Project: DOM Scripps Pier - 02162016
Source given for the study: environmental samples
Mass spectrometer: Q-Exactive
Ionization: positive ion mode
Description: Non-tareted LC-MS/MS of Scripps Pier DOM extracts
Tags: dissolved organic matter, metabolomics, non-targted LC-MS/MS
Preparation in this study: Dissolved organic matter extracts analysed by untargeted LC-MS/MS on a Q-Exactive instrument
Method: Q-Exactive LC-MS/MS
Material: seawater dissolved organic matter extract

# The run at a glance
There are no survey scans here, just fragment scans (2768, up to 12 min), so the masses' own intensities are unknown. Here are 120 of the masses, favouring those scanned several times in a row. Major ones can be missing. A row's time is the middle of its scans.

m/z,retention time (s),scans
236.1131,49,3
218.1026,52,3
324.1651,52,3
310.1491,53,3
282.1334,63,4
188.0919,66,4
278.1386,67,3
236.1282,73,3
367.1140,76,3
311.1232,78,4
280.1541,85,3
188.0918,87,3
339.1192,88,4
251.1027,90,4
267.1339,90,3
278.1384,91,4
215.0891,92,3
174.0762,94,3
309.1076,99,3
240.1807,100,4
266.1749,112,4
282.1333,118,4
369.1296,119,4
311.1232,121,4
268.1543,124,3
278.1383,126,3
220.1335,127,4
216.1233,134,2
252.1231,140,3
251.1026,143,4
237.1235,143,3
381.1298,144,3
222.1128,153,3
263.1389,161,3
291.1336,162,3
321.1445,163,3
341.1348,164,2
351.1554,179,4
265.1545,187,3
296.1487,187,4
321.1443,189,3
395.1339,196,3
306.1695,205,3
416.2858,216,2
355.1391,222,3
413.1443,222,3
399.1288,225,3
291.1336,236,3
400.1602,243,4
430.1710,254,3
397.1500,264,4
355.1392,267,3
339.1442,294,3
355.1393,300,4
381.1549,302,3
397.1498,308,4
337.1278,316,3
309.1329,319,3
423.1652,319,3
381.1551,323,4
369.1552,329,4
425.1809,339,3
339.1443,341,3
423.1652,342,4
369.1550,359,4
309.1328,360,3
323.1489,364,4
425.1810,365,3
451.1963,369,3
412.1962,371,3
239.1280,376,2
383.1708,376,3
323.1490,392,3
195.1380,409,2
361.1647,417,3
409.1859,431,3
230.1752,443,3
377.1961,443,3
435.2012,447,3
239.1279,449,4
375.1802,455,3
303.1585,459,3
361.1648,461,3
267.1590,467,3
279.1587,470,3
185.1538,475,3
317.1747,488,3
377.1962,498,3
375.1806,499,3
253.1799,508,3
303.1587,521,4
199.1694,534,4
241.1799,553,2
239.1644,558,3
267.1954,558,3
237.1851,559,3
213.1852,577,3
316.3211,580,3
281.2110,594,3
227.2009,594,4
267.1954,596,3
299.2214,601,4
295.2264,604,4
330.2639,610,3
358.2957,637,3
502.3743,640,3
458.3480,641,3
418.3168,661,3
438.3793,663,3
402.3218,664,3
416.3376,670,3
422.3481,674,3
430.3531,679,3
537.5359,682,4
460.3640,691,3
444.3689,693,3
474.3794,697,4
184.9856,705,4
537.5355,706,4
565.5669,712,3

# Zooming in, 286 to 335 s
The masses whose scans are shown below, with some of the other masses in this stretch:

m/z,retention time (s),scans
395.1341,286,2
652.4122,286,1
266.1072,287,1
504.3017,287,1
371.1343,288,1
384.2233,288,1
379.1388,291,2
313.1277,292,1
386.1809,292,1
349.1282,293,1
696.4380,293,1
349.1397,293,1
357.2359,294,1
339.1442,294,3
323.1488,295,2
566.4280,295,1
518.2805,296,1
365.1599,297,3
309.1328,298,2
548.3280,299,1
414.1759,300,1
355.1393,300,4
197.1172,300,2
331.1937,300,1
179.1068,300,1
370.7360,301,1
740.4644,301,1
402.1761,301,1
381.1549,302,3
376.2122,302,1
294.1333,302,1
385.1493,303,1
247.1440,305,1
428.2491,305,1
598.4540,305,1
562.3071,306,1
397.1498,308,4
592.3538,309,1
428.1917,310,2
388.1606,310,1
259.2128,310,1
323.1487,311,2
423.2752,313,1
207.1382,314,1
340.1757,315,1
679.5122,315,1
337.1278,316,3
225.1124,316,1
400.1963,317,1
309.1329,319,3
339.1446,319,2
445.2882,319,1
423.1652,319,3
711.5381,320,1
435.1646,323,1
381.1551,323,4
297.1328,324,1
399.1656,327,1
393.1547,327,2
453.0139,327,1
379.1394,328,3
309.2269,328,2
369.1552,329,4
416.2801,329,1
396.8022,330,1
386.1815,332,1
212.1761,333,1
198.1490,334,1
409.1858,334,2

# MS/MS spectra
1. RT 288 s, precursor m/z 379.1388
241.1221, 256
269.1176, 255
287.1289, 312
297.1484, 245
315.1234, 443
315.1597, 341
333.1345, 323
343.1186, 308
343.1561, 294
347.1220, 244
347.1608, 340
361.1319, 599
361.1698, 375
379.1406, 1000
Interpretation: The ion is C19H23O8+. (p = 0.98).
Peak formulas, by exact mass:
- 379.1406 C19H23O8+ precursor
- 343.1186 C19H19O6+
- 333.1345 C18H21O6+
- 315.1234 C18H19O5+
- 287.1289 C17H19O4+
- 269.1176 C17H17O3+
- 241.1221 C16H17O2+

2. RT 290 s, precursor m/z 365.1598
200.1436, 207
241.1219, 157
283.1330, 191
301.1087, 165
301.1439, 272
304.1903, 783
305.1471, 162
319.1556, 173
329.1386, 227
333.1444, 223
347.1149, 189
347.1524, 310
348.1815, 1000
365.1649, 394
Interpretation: Ion C19H25O7+, likely [M+H]+ of C19H24O7; structure open.

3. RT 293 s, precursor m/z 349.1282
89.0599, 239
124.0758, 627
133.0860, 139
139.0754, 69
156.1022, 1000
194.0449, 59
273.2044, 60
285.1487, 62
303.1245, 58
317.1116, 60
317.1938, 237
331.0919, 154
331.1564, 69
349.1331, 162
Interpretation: The ion is C18H21O7+. A better scan would help confirm this.

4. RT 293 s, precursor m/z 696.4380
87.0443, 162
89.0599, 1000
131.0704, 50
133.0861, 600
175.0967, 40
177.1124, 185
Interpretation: [M+NH4]+ of C30H62O16, probably HO-PEG15-OH, OCCOCCOCCOCCOCCOCCOCCOCCOCCOCCOCCOCCOCCOCCOCCO. (p = 0.89). Likely class: Organooxygen compounds.
Peak formulas, by exact mass:
- 177.1124 C8H17O4+ (piece *CCOCCOCCOCCO)
- 175.0967 C8H15O4+
- 133.0861 C6H13O3+ (piece *CCOCCOCCO)
- 131.0704 C6H11O3+
- 89.0599 C4H9O2+ (piece *CCOCCO)
- 87.0443 C4H7O2+
Structure candidates for C30H62O16 [M+NH4]+, most likely first:
- HO-PEG15-OH, OCCOCCOCCOCCOCCOCCOCCOCCOCCOCCOCCOCCOCCOCCOCCO, p=0.89
- none of these, p=0.11

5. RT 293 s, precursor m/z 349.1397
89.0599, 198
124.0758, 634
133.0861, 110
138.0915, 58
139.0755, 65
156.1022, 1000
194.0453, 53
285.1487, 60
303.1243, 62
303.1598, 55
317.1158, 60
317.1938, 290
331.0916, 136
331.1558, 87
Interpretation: Best ion formula, uncertain: C17H21N2O6+. This spectrum alone may not be enough to confirm it. (p = 0.58).
Peak formulas, by exact mass:
- 194.0453 C9H8NO4+
- 156.1022 C8H14NO2+
- 139.0755 C8H11O2+
- 138.0915 C8H12NO+
- 133.0861 C6H13O3+
- 124.0758 C7H10NO+
- 89.0599 C4H9O2+

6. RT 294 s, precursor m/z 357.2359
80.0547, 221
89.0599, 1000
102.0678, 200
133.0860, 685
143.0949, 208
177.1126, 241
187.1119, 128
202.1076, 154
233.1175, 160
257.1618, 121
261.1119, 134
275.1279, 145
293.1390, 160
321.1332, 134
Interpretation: Fragments with one fitting formula: 133.0860 C6H13O3+, 89.0599 C4H9O2+. Commonly read as 133.0860 (polyethylene glycol unit), 89.0599 (polyethylene glycol unit), though other structures fit.

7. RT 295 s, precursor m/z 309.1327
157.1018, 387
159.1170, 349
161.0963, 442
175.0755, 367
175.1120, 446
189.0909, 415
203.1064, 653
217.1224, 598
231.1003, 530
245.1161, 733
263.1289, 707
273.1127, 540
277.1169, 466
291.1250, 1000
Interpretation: Neutral losses: 2 H2O to 273.1127, CH2O2 + H2O to 245.1161. Fragments with one fitting formula: 159.1170 C12H15+, 157.1018 C12H13+.

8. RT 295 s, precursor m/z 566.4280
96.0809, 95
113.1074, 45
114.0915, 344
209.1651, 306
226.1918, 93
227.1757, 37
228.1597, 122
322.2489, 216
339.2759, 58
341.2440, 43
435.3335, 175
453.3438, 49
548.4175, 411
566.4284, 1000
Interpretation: [M+H]+ of C30H55N5O5; best candidate, uncertain: O=C1CCCCCNC(=O)CCCCCNC(=O)CCCCCNC(=O)CCCCCNC(=O)CCCCCN1. (p = 0.58).
Peak formulas, by exact mass:
- 566.4284 C30H56N5O5+ precursor
- 548.4175 C30H54N5O4+
- 453.3438 C24H45N4O4+
- 435.3335 C24H43N4O3+
- 341.2440 C18H33N2O4+
- 339.2759 C18H35N4O2+
- 322.2489 C18H32N3O2+
- 228.1597 C12H22NO3+
- 227.1757 C12H23N2O2+
- 226.1918 C12H24N3O+
- 209.1651 C12H21N2O+
- 114.0915 C6H12NO+
- 113.1074 C6H13N2+
- 96.0809 C6H10N+
Structure candidates for C30H55N5O5 [M+H]+, most likely first:
- O=C1CCCCCNC(=O)CCCCCNC(=O)CCCCCNC(=O)CCCCCNC(=O)CCCCCN1, p=0.58
- none of these, p=0.42

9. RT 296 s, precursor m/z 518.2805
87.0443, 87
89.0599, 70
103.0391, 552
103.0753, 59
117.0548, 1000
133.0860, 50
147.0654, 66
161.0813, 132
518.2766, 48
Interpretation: [M+NH4]+ of C21H40O13; best candidate, uncertain: COC(=O)COCCOCCOCCOCCOCCOCCOCCOCCOCC(=O)O. (p = 0.67). Likely class: Carboxylic acids and derivatives.
Peak formulas, by exact mass:
- 518.2766 C21H44NO13+ precursor
- 161.0813 C7H13O4+
- 147.0654 C6H11O4+
- 133.0860 C6H13O3+
- 117.0548 C5H9O3+
- 103.0753 C5H11O2+
- 103.0391 C4H7O3+
- 89.0599 C4H9O2+
- 87.0443 C4H7O2+
Structure candidates for C21H40O13 [M+NH4]+, most likely first:
- COC(=O)COCCOCCOCCOCCOCCOCCOCCOCCOCC(=O)O, p=0.67
- none of these, p=0.33

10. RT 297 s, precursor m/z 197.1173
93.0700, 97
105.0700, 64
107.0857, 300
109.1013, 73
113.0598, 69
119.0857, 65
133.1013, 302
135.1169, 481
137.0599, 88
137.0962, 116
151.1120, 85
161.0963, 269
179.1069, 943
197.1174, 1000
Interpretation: [M+H]+, C11H16O3, CC1(C)CC(O)CC2(C)OC(=O)C=C12, Loliolide [level 2]. Compound class: Benzofurans.
Peak formulas, by exact mass:
- 197.1174 C11H17O3+ precursor
- 179.1069 C11H15O2+
- 161.0963 C11H13O+
- 151.1120 C10H15O+
- 137.0962 C9H13O+
- 137.0599 C8H9O2+
- 135.1169 C10H15+
- 133.1013 C10H13+
- 119.0857 C9H11+
- 113.0598 C6H9O2+
- 109.1013 C8H13+
- 107.0857 C8H11+
- 105.0700 C8H9+
- 93.0700 C7H9+

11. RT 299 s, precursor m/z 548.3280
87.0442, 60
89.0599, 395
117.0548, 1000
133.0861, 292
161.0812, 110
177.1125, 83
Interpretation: [M+NH4]+ of C23H46O13, probably COC(=O)COCCOCCOCCOCCOCCOCCOCCOCCOCCOCCO. (p = 0.73). Likely class: Carboxylic acids and derivatives.
Peak formulas, by exact mass:
- 177.1125 C8H17O4+ (piece *CCOCCOCCOCCO)
- 161.0812 C7H13O4+
- 133.0861 C6H13O3+ (piece *CCOCCOCCO)
- 117.0548 C5H9O3+
- 89.0599 C4H9O2+ (piece *CCOCCO)
- 87.0442 C4H7O2+
Structure candidates for C23H46O13 [M+NH4]+, most likely first:
- COC(=O)COCCOCCOCCOCCOCCOCCOCCOCCOCCOCCO, p=0.73
- O=C(O)CCOCCOCCOCCOCCOCCOCCOCCOCCOCCOCCO, p=0.04
- none of these, p=0.23

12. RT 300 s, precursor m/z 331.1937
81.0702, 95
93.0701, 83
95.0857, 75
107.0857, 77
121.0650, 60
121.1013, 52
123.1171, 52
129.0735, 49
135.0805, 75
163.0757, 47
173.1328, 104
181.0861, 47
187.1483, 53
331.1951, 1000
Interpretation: Fragments with one fitting formula: 173.1328 C13H17+, 123.1171 C9H15+, 121.1013 C9H13+, 121.0650 C8H9O+, 107.0857 C8H11+, 95.0857 C7H11+, 93.0701 C7H9+, 81.0702 C6H9+. Tentative formulas, best first: C17H31O4S+, score 0.32.

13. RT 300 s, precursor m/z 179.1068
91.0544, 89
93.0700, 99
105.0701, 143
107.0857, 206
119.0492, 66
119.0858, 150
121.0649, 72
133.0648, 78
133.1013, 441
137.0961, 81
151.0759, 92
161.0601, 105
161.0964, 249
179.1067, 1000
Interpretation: Elutes with scan 10, and the two masses fit one molecule, C11H16O3, as [M+H]+ there and [M+H-H2O]+ here. That would make the ion C11H15O2+.
Peak formulas, by exact mass:
- 179.1067 C11H15O2+ precursor
- 161.0964 C11H13O+
- 151.0759 C9H11O2+
- 137.0961 C9H13O+
- 133.1013 C10H13+
- 133.0648 C9H9O+
- 121.0649 C8H9O+
- 119.0858 C9H11+
- 119.0492 C8H7O+
- 107.0857 C8H11+
- 105.0701 C8H9+
- 93.0700 C7H9+
- 91.0544 C7H7+

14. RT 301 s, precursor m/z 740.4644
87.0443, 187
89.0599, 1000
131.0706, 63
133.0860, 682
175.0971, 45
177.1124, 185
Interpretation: [M+NH4]+ of C32H66O17, probably HO-PEG16-OH, OCCOCCOCCOCCOCCOCCOCCOCCOCCOCCOCCOCCOCCOCCOCCOCCO. (p = 0.84). Likely class: Organooxygen compounds.
Peak formulas, by exact mass:
- 177.1124 C8H17O4+ (piece *CCOCCOCCOCCO)
- 175.0971 C8H15O4+
- 133.0860 C6H13O3+ (piece *CCOCCOCCO)
- 131.0706 C6H11O3+
- 89.0599 C4H9O2+ (piece *CCOCCO)
- 87.0443 C4H7O2+
Structure candidates for C32H66O17 [M+NH4]+, most likely first:
- HO-PEG16-OH, OCCOCCOCCOCCOCCOCCOCCOCCOCCOCCOCCOCCOCCOCCOCCOCCO, p=0.84
- none of these, p=0.16

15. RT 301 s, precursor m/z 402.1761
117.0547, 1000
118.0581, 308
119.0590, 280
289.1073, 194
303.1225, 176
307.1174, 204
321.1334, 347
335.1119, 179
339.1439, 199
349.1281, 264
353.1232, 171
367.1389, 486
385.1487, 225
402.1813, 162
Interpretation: Ion C18H28NO9+, likely [M+NH4]+ of C18H24O9; structure open. (p = 0.99).
Peak formulas, by exact mass:
- 385.1487 C18H25O9+
- 367.1389 C18H23O8+
- 353.1232 C17H21O8+
- 349.1281 C18H21O7+
- 339.1439 C17H23O7+
- 335.1119 C17H19O7+
- 321.1334 C17H21O6+
- 307.1174 C16H19O6+
- 303.1225 C17H19O5+
- 289.1073 C16H17O5+
- 117.0547 C5H9O3+

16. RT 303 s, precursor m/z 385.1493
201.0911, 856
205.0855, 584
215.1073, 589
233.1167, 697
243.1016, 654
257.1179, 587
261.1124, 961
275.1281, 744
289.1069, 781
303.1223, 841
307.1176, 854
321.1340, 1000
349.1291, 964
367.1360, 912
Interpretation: Comes out with scan 15, and the two masses fit one molecule, C18H24O9, as [M+NH4]+ there and [M+H]+ here. The ion is then C18H25O9+.
Peak formulas, by exact mass:
- 349.1291 C18H21O7+
- 321.1340 C17H21O6+
- 307.1176 C16H19O6+
- 303.1223 C17H19O5+
- 289.1069 C16H17O5+
- 275.1281 C16H19O4+
- 261.1124 C15H17O4+
- 257.1179 C16H17O3+
- 243.1016 C15H15O3+
- 233.1167 C14H17O3+
- 215.1073 C14H15O2+
- 205.0855 C12H13O3+
- 201.0911 C13H13O2+

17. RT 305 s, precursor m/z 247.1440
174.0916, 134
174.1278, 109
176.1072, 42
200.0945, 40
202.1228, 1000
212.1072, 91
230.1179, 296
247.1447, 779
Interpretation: The ion is C14H19N2O2+. (p = 1.00).
Peak formulas, by exact mass:
- 247.1447 C14H19N2O2+ precursor
- 230.1179 C14H16NO2+
- 212.1072 C14H14NO+
- 202.1228 C13H16NO+
- 176.1072 C11H14NO+
- 174.1278 C12H16N+
- 174.0916 C11H12NO+

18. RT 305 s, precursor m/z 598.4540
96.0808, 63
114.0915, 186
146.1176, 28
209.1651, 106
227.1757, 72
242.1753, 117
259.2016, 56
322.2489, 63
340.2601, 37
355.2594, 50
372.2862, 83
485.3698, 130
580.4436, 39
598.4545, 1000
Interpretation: Ion C31H60N5O6+, likely [M+H]+ of C31H59N5O6; structure open. (p = 0.99).
Peak formulas, by exact mass:
- 598.4545 C31H60N5O6+ precursor
- 580.4436 C31H58N5O5+
- 485.3698 C25H49N4O5+
- 372.2862 C19H38N3O4+
- 355.2594 C19H35N2O4+
- 340.2601 C18H34N3O3+
- 322.2489 C18H32N3O2+
- 259.2016 C13H27N2O3+
- 242.1753 C13H24NO3+
- 227.1757 C12H23N2O2+
- 209.1651 C12H21N2O+
- 146.1176 C7H16NO2+
- 114.0915 C6H12NO+
- 96.0808 C6H10N+
Structure candidates for C31H59N5O6 [M+H]+, most likely first:
- COC(=O)CCCCCNC(=O)CCCCCNC(=O)CCCCCNC(=O)CCCCCNC(=O)CCCCCN (in silico), p=0.18
- none of these, p=0.82

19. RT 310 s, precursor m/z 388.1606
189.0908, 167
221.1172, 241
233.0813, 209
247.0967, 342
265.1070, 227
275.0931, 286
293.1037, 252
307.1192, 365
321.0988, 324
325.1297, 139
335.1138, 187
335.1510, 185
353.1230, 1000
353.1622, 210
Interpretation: Ion C17H26NO9+, likely [M+NH4]+ of C17H22O9; structure open. (p = 0.96). Likely class: Prenol lipids.
Peak formulas, by exact mass:
- 353.1230 C17H21O8+
- 335.1138 C17H19O7+
- 325.1297 C16H21O7+
- 307.1192 C16H19O6+
- 265.1070 C14H17O5+
- 247.0967 C14H15O4+
- 221.1172 C13H17O3+
- 189.0908 C12H13O2+

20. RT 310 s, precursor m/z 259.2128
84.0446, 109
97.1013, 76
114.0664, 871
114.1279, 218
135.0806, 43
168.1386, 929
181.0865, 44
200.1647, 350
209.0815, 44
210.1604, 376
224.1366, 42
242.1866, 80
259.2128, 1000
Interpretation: Ion C12H27N4O2+, likely [M+H]+ of C12H26N4O2; structure open. (p = 0.84).
Peak formulas, by exact mass:
- 259.2128 C12H27N4O2+ precursor
- 242.1866 C12H24N3O2+
- 210.1604 C11H20N3O+
- 200.1647 C11H22NO2+
- 168.1386 C10H18NO+
- 135.0806 C9H11O+
- 114.1279 C7H16N+
- 114.0664 C4H8N3O+
- 97.1013 C7H13+
- 84.0446 C4H6NO+

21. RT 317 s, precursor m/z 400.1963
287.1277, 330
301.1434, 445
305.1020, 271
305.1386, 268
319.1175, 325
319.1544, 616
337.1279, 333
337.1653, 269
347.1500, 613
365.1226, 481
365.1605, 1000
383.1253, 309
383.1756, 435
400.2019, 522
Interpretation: Ion C19H30NO8+, likely [M+NH4]+ of C19H26O8; structure open. (p = 0.95).
Peak formulas, by exact mass:
- 365.1605 C19H25O7+
- 347.1500 C19H23O6+
- 337.1653 C18H25O6+
- 337.1279 C17H21O7+
- 319.1544 C18H23O5+
- 319.1175 C17H19O6+
- 305.1386 C17H21O5+
- 305.1020 C16H17O6+
- 301.1434 C18H21O4+
- 287.1277 C17H19O4+

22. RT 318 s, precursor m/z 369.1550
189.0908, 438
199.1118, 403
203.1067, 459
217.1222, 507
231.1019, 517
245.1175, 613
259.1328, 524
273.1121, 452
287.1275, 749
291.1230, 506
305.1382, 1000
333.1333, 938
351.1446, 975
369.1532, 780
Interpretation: Ion C18H25O8+, likely [M+H]+ of C18H24O8; structure open. (p = 0.94).
Peak formulas, by exact mass:
- 369.1532 C18H25O8+ precursor
- 351.1446 C18H23O7+
- 333.1333 C18H21O6+
- 305.1382 C17H21O5+
- 291.1230 C16H19O5+
- 287.1275 C17H19O4+
- 273.1121 C16H17O4+
- 259.1328 C16H19O3+
- 245.1175 C15H17O3+
- 231.1019 C14H15O3+
- 217.1222 C14H17O2+
- 203.1067 C13H15O2+
- 199.1118 C14H15O+
- 189.0908 C12H13O2+

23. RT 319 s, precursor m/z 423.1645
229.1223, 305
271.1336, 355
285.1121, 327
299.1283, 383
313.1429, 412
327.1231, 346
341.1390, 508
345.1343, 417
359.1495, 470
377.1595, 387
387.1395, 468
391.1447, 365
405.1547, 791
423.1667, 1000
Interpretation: Ion C21H27O9+, likely [M+H]+ of C21H26O9; structure open. (p = 0.93). Likely class: Prenol lipids.
Peak formulas, by exact mass:
- 423.1667 C21H27O9+ precursor
- 405.1547 C21H25O8+
- 377.1595 C20H25O7+
- 359.1495 C20H23O6+
- 345.1343 C19H21O6+
- 341.1390 C20H21O5+
- 327.1231 C19H19O5+
- 313.1429 C19H21O4+
- 299.1283 C18H19O4+
- 285.1121 C17H17O4+
- 271.1336 C17H19O3+
- 229.1223 C15H17O2+

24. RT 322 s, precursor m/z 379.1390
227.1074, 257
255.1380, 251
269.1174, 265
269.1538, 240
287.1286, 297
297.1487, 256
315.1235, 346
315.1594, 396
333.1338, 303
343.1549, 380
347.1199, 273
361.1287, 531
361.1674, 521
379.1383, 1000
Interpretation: The ion is C19H23O8+. (p = 0.98).
Peak formulas, by exact mass:
- 379.1383 C19H23O8+ precursor
- 361.1287 C19H21O7+
- 333.1338 C18H21O6+
- 315.1235 C18H19O5+
- 287.1286 C17H19O4+
- 269.1174 C17H17O3+
- 255.1380 C17H19O2+
- 227.1074 C15H15O2+

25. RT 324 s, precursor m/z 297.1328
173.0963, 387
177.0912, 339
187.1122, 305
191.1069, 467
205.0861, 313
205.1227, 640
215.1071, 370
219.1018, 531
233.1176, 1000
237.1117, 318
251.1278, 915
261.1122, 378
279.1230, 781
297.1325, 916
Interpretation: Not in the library, but it fragments like a known compound (CC1C(=O)OC2C3=C(CO)C(=O)C=CC3(C)CCC12) offset by +34.0055 = +H2O2. So [M+H]+ of C15H20O6. The link is tentative.
Peak formulas, by exact mass:
- 297.1325 C15H21O6+ precursor
- 279.1230 C15H19O5+
- 261.1122 C15H17O4+
- 251.1278 C14H19O4+
- 237.1117 C13H17O4+
- 233.1176 C14H17O3+
- 219.1018 C13H15O3+
- 215.1071 C14H15O2+
- 205.1227 C13H17O2+
- 205.0861 C12H13O3+
- 191.1069 C12H15O2+
- 177.0912 C11H13O2+
- 173.0963 C12H13O+

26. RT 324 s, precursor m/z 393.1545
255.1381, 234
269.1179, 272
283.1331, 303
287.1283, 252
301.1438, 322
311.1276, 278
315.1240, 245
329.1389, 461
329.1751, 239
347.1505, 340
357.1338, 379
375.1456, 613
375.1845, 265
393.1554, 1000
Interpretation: The ion is C20H25O8+. (p = 1.00).
Peak formulas, by exact mass:
- 393.1554 C20H25O8+ precursor
- 375.1456 C20H23O7+
- 357.1338 C20H21O6+
- 347.1505 C19H23O6+
- 329.1389 C19H21O5+
- 315.1240 C18H19O5+
- 311.1276 C19H19O4+
- 301.1438 C18H21O4+
- 287.1283 C17H19O4+
- 283.1331 C18H19O3+
- 269.1179 C17H17O3+
- 255.1381 C17H19O2+

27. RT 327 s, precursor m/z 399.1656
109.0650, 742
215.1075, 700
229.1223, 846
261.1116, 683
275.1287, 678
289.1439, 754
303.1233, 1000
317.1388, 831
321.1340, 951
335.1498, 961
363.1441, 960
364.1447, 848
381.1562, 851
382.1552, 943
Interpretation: Ion C19H27O9+, likely [M+H]+ of C19H26O9; structure open. (p = 0.86).
Peak formulas, by exact mass:
- 381.1562 C19H25O8+
- 363.1441 C19H23O7+
- 335.1498 C18H23O6+
- 321.1340 C17H21O6+
- 317.1388 C18H21O5+
- 303.1233 C17H19O5+
- 289.1439 C17H21O4+
- 275.1287 C16H19O4+
- 261.1116 C15H17O4+
- 229.1223 C15H17O2+
- 215.1075 C14H15O2+
- 109.0650 C7H9O+

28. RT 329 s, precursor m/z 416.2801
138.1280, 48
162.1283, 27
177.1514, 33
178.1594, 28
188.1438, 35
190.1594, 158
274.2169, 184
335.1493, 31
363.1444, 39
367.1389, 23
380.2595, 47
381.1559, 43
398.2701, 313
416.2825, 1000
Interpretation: Ion C25H38NO4+, likely [M+H]+ of C25H37NO4; structure open. (p = 0.79).
Peak formulas, by exact mass:
- 416.2825 C25H38NO4+ precursor
- 398.2701 C25H36NO3+
- 380.2595 C25H34NO2+
- 274.2169 C18H28NO+
- 190.1594 C13H20N+
- 188.1438 C13H18N+
- 178.1594 C12H20N+
- 177.1514 C12H19N+•
- 162.1283 C11H16N+
- 138.1280 C9H16N+
Structure candidates for C25H37NO4 [M+H]+, most likely first:
- Phomacin C, CC1=CC2C=C(C)C(C)C3C(CC(C)C)NC(=O)C23C(=O)C=CC(O)CC(CO)C1, p=0.09
- Cytochrysin B, CC1=CC2C=C(C)C(C)C3C(CC(C)C)NC(=O)C23OC(=O)C=CC(O)CC(C)C1, p=0.04
- none of these, p=0.87

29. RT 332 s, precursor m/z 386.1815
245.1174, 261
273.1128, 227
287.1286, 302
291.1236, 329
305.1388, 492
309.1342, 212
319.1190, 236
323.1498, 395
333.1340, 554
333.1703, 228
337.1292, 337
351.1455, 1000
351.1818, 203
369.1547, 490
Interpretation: This mass peaks at the same time as that of scan 22, and together they fit one molecule, C18H24O8, as [M+H]+ there and [M+NH4]+ here. So this ion is probably C18H28NO8+.
Peak formulas, by exact mass:
- 369.1547 C18H25O8+
- 351.1455 C18H23O7+
- 337.1292 C17H21O7+
- 333.1340 C18H21O6+
- 323.1498 C17H23O6+
- 319.1190 C17H19O6+
- 309.1342 C16H21O6+
- 305.1388 C17H21O5+
- 291.1236 C16H19O5+
- 287.1286 C17H19O4+
- 273.1128 C16H17O4+
- 245.1174 C15H17O3+

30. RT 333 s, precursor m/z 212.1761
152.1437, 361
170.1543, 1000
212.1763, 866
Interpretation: Ion C11H22N3O+, likely [M+H]+ of C11H21N3O; structure open. (p = 0.82).
Peak formulas, by exact mass:
- 212.1763 C11H22N3O+ precursor
- 170.1543 C10H20NO+
- 152.1437 C10H18N+

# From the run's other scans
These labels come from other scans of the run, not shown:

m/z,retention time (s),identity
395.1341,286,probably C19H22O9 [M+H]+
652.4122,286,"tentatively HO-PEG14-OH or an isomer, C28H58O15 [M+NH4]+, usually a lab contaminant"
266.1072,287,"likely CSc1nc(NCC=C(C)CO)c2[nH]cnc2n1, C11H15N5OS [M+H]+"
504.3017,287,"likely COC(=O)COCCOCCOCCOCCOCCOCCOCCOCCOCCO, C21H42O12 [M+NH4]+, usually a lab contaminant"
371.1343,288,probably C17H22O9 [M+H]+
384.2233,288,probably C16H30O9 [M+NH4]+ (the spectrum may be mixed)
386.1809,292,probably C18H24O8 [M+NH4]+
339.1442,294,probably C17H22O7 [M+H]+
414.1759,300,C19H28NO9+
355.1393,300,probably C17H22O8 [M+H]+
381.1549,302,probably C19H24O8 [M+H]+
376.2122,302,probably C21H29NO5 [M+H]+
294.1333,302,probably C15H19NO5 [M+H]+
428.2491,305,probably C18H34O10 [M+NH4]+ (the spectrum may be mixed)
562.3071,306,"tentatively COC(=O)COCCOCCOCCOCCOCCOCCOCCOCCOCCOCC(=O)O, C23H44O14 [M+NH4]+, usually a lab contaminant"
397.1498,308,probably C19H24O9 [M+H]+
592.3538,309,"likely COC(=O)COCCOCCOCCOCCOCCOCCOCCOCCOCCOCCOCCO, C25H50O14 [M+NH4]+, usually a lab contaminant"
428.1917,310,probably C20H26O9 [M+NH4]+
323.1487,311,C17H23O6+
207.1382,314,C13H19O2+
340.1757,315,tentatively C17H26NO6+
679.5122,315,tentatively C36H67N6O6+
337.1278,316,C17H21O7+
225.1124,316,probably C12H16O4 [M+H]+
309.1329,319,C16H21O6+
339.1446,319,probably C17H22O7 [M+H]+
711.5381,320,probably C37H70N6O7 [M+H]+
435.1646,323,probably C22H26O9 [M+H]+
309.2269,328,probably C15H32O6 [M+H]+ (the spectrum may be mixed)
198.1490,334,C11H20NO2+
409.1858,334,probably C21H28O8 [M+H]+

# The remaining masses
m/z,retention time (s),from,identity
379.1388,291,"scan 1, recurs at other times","C19H23O8+ (perhaps background, or a peak's tail)"
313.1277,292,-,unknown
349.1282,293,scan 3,probably C18H21O7+
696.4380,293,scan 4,"likely HO-PEG15-OH, C30H62O16 [M+NH4]+, usually a lab contaminant"
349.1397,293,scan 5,tentatively C17H21N2O6+
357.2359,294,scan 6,unknown
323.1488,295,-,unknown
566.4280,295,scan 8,"tentatively O=C1CCCCCNC(=O)CCCCCNC(=O)CCCCCNC(=O)CCCCCNC(=O)CCCCCN1, C30H55N5O5 [M+H]+, usually a lab contaminant"
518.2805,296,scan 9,"tentatively COC(=O)COCCOCCOCCOCCOCCOCCOCCOCCOCC(=O)O, C21H40O13 [M+NH4]+, usually a lab contaminant"
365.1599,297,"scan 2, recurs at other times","probably C19H24O7 [M+H]+ (perhaps background, or a peak's tail)"
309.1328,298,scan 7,unknown
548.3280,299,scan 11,"likely COC(=O)COCCOCCOCCOCCOCCOCCOCCOCCOCCOCCO, C23H46O13 [M+NH4]+, usually a lab contaminant"
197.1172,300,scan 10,"putatively Loliolide, C11H16O3 [M+H]+"
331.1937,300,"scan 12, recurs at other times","unknown (perhaps background, or a peak's tail)"
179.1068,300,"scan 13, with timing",probably [M+H-H2O]+ of the molecule that gives 197.1172 (putatively Loliolide)
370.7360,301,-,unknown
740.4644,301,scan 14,"likely HO-PEG16-OH, C32H66O17 [M+NH4]+, usually a lab contaminant"
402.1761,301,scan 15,probably C18H24O9 [M+NH4]+
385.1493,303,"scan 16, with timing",probably [M+H]+ of the molecule that gives 402.1761 (C18H24O9)
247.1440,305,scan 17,C14H19N2O2+
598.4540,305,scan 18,probably C31H59N5O6 [M+H]+
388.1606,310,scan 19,probably C17H22O9 [M+NH4]+
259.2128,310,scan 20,probably C12H26N4O2 [M+H]+
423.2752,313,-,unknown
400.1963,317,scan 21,probably C19H26O8 [M+NH4]+
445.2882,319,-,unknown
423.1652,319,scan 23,probably C21H26O9 [M+H]+
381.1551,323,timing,probably [M+H-H2O]+ of the molecule that gives 399.1656 (C19H26O9)
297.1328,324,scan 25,probably C15H20O6 [M+H]+
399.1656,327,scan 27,probably C19H26O9 [M+H]+
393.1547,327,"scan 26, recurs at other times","C20H25O8+ (perhaps background, or a peak's tail)"
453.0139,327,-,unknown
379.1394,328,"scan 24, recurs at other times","C19H23O8+ (perhaps background, or a peak's tail)"
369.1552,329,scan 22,probably C18H24O8 [M+H]+
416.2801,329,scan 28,probably C25H37NO4 [M+H]+
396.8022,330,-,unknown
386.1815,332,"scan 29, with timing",probably [M+NH4]+ of the molecule that gives 369.1552 (C18H24O8)
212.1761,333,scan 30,probably C11H21N3O [M+H]+

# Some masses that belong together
- At 300 s, 2 masses probably come from one molecule, putatively Loliolide (C11H16O3): 197.1172 [M+H]+ and 179.1068 [M+H-H2O]+.
- At 301 s, 2 masses probably come from one molecule, C18H24O9: 402.1761 [M+NH4]+ and 385.1493 [M+H]+.
- At 327 s, 2 masses probably come from one molecule, C19H26O9: 399.1656 [M+H]+ and 381.1551 [M+H-H2O]+.
- At 329 s, 2 masses probably come from one molecule, C18H24O8: 369.1552 [M+H]+ and 386.1815 [M+NH4]+.